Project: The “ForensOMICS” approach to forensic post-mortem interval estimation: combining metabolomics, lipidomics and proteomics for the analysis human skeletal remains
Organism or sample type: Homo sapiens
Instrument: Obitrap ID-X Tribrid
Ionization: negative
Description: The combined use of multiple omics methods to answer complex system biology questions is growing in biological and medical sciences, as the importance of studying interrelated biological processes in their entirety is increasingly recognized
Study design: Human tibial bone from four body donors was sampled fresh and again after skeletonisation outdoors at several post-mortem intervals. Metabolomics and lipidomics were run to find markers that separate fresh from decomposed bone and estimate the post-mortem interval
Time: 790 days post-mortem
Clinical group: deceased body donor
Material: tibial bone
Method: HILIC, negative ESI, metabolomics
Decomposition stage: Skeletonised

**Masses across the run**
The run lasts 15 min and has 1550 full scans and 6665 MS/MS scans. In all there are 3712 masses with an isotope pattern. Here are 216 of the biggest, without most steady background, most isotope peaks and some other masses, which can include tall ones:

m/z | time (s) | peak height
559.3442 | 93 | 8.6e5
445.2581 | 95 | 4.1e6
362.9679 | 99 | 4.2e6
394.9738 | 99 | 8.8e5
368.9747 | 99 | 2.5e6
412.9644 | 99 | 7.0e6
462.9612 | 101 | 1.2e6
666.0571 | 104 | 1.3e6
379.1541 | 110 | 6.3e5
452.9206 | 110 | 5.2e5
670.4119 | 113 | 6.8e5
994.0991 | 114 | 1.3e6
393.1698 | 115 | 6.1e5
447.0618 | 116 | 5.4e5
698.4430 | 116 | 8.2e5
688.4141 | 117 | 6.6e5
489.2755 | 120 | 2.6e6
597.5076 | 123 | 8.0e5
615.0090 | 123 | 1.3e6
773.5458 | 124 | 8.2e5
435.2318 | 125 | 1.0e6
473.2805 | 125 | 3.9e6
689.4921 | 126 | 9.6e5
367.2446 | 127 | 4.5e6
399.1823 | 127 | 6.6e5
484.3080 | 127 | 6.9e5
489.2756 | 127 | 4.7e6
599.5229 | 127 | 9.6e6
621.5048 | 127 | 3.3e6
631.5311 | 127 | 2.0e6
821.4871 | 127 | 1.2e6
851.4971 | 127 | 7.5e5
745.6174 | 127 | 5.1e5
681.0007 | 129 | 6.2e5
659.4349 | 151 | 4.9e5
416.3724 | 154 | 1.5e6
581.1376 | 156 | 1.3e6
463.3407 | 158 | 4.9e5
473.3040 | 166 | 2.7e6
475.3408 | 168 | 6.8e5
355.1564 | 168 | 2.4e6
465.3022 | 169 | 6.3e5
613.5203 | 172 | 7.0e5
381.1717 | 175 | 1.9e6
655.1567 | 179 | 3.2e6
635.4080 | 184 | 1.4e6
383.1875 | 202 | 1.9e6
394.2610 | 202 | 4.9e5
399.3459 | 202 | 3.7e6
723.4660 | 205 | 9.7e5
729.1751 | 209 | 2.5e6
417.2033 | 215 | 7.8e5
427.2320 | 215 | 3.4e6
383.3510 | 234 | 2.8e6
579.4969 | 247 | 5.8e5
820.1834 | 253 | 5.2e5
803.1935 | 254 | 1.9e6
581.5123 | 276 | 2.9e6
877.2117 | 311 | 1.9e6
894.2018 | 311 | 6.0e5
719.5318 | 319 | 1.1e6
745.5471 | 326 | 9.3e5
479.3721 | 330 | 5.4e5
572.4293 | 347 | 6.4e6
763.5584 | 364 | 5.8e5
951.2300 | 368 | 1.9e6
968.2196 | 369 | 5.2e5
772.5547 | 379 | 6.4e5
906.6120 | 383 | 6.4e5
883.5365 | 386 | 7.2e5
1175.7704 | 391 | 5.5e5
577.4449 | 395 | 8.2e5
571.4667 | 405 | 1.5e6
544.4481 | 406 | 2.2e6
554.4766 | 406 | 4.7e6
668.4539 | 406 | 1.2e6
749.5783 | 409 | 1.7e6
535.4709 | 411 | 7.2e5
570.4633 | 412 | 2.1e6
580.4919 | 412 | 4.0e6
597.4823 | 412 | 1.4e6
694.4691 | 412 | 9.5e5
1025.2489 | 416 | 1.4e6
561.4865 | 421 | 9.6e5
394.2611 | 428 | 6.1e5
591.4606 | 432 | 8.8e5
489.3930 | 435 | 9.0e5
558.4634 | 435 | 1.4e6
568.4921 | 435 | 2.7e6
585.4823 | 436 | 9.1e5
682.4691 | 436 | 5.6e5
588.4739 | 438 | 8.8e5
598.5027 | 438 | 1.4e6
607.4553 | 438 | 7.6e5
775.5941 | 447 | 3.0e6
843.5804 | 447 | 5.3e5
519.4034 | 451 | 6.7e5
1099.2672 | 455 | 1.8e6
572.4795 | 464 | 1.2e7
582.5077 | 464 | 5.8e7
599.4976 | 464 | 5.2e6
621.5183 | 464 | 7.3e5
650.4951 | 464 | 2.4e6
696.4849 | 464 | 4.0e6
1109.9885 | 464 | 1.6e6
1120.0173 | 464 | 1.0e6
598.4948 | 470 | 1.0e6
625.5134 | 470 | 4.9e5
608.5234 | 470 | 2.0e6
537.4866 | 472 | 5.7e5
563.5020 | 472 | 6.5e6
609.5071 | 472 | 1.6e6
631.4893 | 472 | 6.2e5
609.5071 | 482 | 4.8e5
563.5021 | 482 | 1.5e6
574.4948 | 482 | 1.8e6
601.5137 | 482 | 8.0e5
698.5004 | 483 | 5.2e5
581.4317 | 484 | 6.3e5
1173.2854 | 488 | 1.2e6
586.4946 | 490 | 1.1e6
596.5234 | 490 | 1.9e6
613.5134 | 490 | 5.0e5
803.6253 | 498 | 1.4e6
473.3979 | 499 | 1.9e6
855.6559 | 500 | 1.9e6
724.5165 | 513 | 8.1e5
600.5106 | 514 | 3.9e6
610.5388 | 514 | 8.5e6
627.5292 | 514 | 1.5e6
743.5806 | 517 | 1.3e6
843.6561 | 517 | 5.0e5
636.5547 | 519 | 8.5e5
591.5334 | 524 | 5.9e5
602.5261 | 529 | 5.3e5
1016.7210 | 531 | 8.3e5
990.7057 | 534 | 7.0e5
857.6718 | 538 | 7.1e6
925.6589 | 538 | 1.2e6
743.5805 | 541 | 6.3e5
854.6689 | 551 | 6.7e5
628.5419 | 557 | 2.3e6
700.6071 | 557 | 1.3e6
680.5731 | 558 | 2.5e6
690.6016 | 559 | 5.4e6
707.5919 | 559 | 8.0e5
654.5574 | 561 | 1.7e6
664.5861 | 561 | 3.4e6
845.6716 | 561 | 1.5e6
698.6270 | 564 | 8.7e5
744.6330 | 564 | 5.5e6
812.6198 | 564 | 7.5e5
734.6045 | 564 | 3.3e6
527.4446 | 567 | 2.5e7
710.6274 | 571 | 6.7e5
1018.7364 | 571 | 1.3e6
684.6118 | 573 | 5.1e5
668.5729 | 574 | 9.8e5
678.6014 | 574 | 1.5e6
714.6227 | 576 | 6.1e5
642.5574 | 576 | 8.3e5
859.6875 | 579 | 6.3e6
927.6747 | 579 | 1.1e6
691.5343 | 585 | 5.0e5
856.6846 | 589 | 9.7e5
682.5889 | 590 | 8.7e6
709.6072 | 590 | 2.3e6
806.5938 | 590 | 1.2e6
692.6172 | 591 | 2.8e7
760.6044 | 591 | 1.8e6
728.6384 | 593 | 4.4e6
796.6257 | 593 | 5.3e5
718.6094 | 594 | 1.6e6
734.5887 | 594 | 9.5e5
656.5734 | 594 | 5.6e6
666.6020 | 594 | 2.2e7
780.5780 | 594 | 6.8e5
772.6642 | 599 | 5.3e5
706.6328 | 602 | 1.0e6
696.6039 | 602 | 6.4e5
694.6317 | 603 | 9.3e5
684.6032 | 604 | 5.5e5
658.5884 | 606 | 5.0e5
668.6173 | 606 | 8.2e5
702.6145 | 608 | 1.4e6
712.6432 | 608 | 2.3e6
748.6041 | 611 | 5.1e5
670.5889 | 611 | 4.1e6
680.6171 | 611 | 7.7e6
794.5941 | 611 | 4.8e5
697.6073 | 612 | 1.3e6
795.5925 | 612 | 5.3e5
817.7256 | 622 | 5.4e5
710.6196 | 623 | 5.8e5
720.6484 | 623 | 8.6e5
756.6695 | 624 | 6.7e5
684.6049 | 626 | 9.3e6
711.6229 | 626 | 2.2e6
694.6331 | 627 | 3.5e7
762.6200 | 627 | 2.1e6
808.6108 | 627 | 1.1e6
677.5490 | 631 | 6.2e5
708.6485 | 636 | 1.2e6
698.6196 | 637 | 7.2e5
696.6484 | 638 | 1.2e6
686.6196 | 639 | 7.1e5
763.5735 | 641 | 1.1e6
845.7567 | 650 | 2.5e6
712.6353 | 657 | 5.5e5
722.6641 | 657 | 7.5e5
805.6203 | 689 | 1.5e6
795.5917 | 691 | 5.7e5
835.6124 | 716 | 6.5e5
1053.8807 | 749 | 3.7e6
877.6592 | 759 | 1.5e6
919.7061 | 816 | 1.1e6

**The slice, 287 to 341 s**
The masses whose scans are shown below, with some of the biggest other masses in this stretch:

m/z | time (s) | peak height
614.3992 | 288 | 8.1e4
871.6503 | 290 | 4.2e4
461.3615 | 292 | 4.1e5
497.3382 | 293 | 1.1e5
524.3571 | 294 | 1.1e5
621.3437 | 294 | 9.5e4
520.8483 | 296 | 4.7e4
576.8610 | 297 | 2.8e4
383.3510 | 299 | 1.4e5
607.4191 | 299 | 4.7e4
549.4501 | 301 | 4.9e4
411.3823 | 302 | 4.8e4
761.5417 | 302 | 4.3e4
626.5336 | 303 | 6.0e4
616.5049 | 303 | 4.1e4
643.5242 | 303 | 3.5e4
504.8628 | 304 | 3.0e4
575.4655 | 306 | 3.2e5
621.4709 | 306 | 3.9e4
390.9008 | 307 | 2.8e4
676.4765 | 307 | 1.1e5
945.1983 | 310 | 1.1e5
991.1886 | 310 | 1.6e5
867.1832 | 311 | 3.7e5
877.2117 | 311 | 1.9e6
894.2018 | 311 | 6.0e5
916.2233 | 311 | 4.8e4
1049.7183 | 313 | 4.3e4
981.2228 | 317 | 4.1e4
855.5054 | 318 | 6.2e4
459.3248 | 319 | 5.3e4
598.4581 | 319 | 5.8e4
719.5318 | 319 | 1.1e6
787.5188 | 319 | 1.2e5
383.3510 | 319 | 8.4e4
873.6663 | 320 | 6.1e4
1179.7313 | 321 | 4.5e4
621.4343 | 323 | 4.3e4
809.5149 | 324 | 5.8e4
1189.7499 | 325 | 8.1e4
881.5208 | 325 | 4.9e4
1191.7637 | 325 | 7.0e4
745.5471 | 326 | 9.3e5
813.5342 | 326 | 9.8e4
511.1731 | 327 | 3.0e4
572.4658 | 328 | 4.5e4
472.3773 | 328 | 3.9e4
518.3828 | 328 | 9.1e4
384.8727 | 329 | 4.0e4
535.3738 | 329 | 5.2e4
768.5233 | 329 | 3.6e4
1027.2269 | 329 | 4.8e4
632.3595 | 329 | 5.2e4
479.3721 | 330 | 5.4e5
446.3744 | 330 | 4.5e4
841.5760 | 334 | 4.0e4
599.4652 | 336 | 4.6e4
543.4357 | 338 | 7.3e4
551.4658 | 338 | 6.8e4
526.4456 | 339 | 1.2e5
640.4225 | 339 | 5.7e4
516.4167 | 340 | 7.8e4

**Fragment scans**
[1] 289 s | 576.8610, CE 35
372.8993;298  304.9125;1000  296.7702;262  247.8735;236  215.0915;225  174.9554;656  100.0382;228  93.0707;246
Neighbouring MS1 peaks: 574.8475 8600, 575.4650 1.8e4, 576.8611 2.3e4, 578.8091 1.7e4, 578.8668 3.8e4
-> Reads as inorganic or metal-containing ion.

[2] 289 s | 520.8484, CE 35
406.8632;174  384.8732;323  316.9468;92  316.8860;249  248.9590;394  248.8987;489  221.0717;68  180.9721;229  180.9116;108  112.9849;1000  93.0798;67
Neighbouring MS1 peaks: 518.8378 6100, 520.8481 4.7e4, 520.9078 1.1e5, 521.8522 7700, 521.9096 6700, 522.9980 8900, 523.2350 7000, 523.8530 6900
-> Reads as inorganic or metal-containing ion. The spectrum may be mixed.

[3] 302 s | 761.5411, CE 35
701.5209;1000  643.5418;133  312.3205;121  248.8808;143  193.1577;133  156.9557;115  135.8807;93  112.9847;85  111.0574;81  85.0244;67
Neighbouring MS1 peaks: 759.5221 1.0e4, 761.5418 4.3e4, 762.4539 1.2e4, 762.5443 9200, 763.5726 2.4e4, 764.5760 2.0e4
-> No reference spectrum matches. No formula scored well. Mass differences fit C2H4O2 to 701.5209.

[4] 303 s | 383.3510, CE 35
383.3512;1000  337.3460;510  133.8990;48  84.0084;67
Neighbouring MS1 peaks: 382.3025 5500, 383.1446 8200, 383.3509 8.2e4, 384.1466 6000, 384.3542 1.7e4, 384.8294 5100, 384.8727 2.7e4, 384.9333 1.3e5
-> Composition C24H47O3-; not identified further. Likely class: Fatty Acyls.
Peak assignments:
  383.3512 C24H47O3- precursor
  337.3460 C23H45O-

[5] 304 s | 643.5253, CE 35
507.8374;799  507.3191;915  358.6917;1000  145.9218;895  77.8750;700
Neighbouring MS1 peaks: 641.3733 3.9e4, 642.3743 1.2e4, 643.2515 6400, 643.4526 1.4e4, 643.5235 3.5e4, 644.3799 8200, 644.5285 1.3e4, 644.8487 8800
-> Reads as inorganic or metal-containing ion.

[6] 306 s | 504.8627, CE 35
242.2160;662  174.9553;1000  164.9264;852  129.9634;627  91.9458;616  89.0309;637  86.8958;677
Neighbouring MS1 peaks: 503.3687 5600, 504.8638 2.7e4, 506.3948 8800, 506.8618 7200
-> Reads as inorganic or metal-containing ion.

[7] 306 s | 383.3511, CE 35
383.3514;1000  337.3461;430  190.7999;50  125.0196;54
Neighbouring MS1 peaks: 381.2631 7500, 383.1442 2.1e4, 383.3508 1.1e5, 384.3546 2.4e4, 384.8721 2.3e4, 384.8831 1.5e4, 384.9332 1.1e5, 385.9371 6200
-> Composition C24H47O3-; not identified further. Likely class: Fatty Acyls.
Peak assignments:
  383.3514 C24H47O3- precursor
  337.3461 C23H45O-

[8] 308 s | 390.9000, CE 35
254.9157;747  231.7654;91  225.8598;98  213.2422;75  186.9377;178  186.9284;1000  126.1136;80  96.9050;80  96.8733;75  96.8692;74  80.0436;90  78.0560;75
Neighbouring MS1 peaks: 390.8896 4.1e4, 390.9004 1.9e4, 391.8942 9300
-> Reads as inorganic or metal-containing ion. The spectrum may be mixed.

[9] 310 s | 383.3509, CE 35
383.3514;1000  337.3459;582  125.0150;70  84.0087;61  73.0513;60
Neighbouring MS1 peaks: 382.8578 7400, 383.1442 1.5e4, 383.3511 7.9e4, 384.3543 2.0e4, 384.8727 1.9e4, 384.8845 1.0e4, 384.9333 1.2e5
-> Composition C24H47O3-; not identified further. Likely class: Fatty Acyls.
Peak assignments:
  383.3514 C24H47O3- precursor
  337.3459 C23H45O-

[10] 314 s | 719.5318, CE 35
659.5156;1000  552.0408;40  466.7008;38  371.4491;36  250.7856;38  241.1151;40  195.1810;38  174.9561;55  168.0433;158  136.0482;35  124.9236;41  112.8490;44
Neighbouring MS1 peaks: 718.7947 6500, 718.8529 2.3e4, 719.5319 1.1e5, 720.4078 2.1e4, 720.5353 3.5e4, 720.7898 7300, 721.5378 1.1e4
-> [M+HCOO]- of SM 32:1;O2, C37H75N2O6P (rule-based lipid annotation).

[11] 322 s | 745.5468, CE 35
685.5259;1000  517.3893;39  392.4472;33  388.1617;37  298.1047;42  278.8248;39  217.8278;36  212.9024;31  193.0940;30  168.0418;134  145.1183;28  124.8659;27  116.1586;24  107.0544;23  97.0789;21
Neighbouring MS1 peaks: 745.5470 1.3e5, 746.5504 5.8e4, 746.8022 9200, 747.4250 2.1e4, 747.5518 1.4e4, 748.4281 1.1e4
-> Fragments are those of a sphingomyelin. Mass fits SM 34:2;O2, C39H77N2O6P, as [M+HCOO]-.
Peak assignments:
  685.5259 C38H74N2O6P-
  168.0418 C4H11NO4P-

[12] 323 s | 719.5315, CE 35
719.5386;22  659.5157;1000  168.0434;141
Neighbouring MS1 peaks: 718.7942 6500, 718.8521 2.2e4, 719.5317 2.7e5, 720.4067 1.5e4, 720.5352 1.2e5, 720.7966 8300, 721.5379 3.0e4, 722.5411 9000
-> Level 3: SM 32:1;O2 | C37H75N2O6P | [M+HCOO]-.

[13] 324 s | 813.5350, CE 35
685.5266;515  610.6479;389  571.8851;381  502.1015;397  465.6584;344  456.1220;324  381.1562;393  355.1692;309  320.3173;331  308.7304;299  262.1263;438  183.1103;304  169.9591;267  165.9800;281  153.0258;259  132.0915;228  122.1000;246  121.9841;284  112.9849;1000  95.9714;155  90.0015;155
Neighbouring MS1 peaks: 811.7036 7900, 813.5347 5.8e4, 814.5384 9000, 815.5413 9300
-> Comes out with scan 11, and the two masses fit one molecule, C39H77N2O6P, as [M+HCOO]- there and [M+HCOO+HCOONa]- here. That would make the ion C41H79N2NaO10P-.
Peak assignments:
  183.1103 C7H16N2NaO2-
  121.9841 C3HNNaO3-
  112.9849 C2H2NaO4-

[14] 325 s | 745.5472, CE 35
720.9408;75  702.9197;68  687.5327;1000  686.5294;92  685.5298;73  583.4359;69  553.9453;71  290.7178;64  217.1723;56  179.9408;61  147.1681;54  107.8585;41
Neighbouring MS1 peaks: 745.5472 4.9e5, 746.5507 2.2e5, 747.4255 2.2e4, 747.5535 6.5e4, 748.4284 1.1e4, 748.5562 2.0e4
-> Ion C40H78N2O8P-, likely [M+HCOO]- of C39H77N2O6P; structure open. Likely class: Sphingolipids.
Peak assignments:
  687.5327 C39H76O7P-
  685.5298 C38H74N2O6P-

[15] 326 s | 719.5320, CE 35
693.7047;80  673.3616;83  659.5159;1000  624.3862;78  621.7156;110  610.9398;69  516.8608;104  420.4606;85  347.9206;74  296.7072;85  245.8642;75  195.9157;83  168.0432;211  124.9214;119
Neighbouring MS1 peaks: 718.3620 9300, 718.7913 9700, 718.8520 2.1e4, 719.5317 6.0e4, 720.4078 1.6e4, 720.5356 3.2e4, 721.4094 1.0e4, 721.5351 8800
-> Level 3: SM 32:1;O2 | C37H75N2O6P | [M+HCOO]-.

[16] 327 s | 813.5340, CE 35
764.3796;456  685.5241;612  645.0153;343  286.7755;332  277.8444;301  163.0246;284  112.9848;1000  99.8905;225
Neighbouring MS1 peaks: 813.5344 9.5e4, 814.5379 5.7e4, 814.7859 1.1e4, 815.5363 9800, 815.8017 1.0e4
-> Elutes with scan 11, and the two masses fit one molecule, C39H77N2O6P, as [M+HCOO]- there and [M+HCOO+HCOONa]- here. That would make the ion C41H79N2NaO10P-.
Peak assignments:
  112.9848 C2H2NaO4-

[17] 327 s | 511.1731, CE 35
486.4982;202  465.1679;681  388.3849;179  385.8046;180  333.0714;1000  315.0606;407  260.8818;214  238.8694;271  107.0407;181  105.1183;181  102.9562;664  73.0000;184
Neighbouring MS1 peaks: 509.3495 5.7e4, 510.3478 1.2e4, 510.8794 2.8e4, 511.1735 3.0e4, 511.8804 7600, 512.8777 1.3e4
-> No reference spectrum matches. Ranked ion formulas (unconfirmed): C27H31N2O4S2- 0.11. Mass differences fit CH2O2 to 465.1679.

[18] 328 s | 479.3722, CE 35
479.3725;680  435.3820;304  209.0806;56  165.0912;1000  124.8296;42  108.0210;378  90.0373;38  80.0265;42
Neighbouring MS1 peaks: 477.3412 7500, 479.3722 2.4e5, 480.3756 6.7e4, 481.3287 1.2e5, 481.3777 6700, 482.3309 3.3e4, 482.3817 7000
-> Ion C29H51O5-, likely [M-H]- of C29H52O5; structure open.
Peak assignments:
  479.3725 C29H51O5- precursor
  435.3820 C28H51O3-
  209.0806 C11H13O4-
  165.0912 C10H13O2-

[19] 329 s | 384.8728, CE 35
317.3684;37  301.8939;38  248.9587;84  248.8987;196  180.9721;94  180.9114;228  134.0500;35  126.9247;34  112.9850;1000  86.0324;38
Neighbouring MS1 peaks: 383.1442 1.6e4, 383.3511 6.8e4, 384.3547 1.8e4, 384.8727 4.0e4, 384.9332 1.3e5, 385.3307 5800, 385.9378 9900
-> Reads as inorganic or metal-containing ion. The spectrum may be mixed.

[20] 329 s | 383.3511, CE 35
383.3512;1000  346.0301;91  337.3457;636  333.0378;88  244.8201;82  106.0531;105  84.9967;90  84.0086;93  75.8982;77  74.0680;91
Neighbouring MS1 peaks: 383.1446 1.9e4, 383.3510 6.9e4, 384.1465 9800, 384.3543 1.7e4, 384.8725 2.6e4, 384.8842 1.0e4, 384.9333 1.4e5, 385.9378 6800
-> Ion formula probably C24H47O3-.

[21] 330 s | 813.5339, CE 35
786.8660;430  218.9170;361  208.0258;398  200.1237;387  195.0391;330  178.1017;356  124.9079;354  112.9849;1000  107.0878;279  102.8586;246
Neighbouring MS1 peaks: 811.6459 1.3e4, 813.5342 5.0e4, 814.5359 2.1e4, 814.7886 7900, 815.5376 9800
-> Appears at about the same time as scan 11, and the two masses fit one molecule, C39H77N2O6P, as [M+HCOO]- there and [M+HCOO+HCOONa]- here. The ion is then C41H79N2NaO10P-.

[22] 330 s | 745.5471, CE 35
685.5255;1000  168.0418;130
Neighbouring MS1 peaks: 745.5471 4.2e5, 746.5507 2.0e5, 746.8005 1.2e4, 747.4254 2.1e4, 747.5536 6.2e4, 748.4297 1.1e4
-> Probably PE-Cer 36:2;O2, C38H75N2O6P, as [M+CH3COO]-.
Peak assignments:
  685.5255 C38H74N2O6P-
  168.0418 C4H11NO4P-

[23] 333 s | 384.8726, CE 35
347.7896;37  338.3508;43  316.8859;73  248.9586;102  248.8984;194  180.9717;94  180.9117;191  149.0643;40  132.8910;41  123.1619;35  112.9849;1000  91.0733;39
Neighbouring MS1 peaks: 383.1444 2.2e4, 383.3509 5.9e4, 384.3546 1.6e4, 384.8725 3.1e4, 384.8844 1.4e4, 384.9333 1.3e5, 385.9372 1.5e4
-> Reads as inorganic or metal-containing ion. The spectrum may be mixed.

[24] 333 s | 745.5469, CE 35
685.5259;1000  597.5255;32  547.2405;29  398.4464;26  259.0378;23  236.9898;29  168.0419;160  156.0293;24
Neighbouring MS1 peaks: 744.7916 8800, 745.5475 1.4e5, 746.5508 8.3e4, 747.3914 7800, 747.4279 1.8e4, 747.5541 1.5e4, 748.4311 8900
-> SM 34:2;O2, C39H77N2O6P, [M+HCOO]-; sphingomyelin by its class-specific fragments.
Peak assignments:
  685.5259 C38H74N2O6P-
  168.0419 C4H11NO4P-

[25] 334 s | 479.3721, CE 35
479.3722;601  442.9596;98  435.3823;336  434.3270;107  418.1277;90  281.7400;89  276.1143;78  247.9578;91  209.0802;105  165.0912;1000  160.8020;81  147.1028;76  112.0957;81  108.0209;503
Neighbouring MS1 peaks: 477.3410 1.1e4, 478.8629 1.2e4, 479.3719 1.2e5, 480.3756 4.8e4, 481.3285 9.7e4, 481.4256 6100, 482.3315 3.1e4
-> Ion C29H51O5-, likely [M-H]- of C29H52O5; structure open.
Peak assignments:
  479.3722 C29H51O5- precursor
  435.3823 C28H51O3-
  209.0802 C11H13O4-
  165.0912 C10H13O2-
  147.1028 C7H15O3-

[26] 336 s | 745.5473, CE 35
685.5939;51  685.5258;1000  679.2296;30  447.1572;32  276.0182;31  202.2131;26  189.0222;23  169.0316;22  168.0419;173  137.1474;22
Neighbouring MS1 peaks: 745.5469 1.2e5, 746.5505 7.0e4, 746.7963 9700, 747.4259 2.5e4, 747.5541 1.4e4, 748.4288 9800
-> SM 34:2;O2, C39H77N2O6P, [M+HCOO]-; sphingomyelin by its class-specific fragments.
Peak assignments:
  685.5258 C38H74N2O6P-
  168.0419 C4H11NO4P-

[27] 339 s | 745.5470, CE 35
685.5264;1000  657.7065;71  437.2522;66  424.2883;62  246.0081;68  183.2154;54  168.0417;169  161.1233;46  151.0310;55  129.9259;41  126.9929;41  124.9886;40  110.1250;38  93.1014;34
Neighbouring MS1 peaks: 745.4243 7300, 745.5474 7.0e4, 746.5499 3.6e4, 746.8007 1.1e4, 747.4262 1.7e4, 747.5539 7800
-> Lipid: SM 34:2;O2 (C39H77N2O6P, [M+HCOO]-).
Peak assignments:
  685.5264 C38H74N2O6P-
  168.0417 C4H11NO4P-

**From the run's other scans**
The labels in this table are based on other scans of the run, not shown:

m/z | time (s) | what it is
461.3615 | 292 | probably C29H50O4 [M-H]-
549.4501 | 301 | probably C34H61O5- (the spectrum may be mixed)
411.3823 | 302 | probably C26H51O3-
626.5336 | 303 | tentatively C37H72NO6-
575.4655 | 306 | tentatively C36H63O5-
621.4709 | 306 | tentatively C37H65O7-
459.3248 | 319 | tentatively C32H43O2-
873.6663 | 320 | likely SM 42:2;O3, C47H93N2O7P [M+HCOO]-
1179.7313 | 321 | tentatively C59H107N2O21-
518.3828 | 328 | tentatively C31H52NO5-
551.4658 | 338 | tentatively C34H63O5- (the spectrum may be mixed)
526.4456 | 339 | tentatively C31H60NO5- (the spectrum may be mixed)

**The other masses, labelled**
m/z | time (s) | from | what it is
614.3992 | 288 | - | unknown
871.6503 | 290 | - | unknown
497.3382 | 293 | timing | probably [M+Cl]- of the molecule that gives 461.3615 (C29H50O4)
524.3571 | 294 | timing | probably [M+NO3]- of the molecule that gives 461.3615 (C29H50O4)
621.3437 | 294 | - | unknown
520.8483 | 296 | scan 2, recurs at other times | probably an inorganic or metal-containing ion (perhaps background, or a peak's tail)
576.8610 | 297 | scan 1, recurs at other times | probably an inorganic or metal-containing ion (perhaps background, or a peak's tail)
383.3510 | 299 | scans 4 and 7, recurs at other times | C24H47O3- (perhaps background, or a peak's tail)
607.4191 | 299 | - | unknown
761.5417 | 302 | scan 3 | unknown
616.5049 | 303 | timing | probably [M+Cl]- of the molecule that gives 626.5336 (tentatively C36H71NO4)
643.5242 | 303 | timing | probably [M+NO3]- of the molecule that gives 626.5336 (tentatively C36H71NO4)
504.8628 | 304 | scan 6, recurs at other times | probably an inorganic or metal-containing ion (perhaps background, or a peak's tail)
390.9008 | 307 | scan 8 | probably an inorganic or metal-containing ion
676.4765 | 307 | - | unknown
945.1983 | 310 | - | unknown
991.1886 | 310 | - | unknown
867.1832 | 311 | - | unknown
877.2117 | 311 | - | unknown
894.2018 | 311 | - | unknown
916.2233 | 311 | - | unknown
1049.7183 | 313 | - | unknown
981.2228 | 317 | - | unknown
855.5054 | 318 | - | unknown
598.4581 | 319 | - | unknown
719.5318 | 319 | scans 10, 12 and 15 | SM 32:1;O2, C37H75N2O6P [M+HCOO]-
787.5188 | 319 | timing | probably [M+HCOO+HCOONa]- of the molecule that gives 719.5318 (SM 32:1;O2)
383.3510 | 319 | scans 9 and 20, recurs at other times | C24H47O3- (perhaps background, or a peak's tail)
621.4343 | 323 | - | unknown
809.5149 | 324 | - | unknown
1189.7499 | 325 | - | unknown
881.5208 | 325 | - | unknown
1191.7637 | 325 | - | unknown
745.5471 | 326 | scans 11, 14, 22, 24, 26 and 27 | SM 34:2;O2, C39H77N2O6P [M+HCOO]-
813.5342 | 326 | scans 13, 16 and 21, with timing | probably [M+HCOO+HCOONa]- of the molecule that gives 745.5471 (SM 34:2;O2)
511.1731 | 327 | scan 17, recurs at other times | unknown (perhaps background, or a peak's tail)
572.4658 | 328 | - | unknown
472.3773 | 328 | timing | probably [M-H]- of the molecule that gives 518.3828 (tentatively C30H51NO3)
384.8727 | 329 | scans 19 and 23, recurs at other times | probably an inorganic or metal-containing ion (perhaps background, or a peak's tail)
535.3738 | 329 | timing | probably [M+NO3]- of the molecule that gives 518.3828 (tentatively C30H51NO3)
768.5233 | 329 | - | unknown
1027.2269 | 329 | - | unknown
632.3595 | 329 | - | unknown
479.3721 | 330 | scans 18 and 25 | probably C29H52O5 [M-H]-
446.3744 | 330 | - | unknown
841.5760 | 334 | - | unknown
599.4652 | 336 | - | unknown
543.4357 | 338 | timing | probably [M+NO3]- of the molecule that gives 526.4456 (tentatively C30H59NO3)
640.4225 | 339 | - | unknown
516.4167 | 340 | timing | probably [M+Cl]- of the molecule that gives 526.4456 (tentatively C30H59NO3)

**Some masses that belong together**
- At 292 s, 3 masses probably come from one molecule, C29H50O4: 461.3615 [M-H]-, 497.3382 [M+Cl]- and 524.3571 [M+NO3]-.
- At 303 s, 3 masses probably come from one molecule, C36H71NO4: 626.5336 [M+HCOO]-, 616.5049 [M+Cl]- and 643.5242 [M+NO3]-.
- At 319 s, 2 masses probably come from one molecule, SM 32:1;O2 (C37H75N2O6P): 719.5318 [M+HCOO]- and 787.5188 [M+HCOO+HCOONa]-.
- At 326 s, 2 masses probably come from one molecule, SM 34:2;O2 (C39H77N2O6P): 745.5471 [M+HCOO]- and 813.5342 [M+HCOO+HCOONa]-.
- At 328 s, 3 masses probably come from one molecule, C30H51NO3: 518.3828 [M+HCOO]-, 472.3773 [M-H]- and 535.3738 [M+NO3]-.
- At 339 s, 3 masses probably come from one molecule, C30H59NO3: 526.4456 [M+HCOO]-, 516.4167 [M+Cl]- and 543.4357 [M+NO3]-.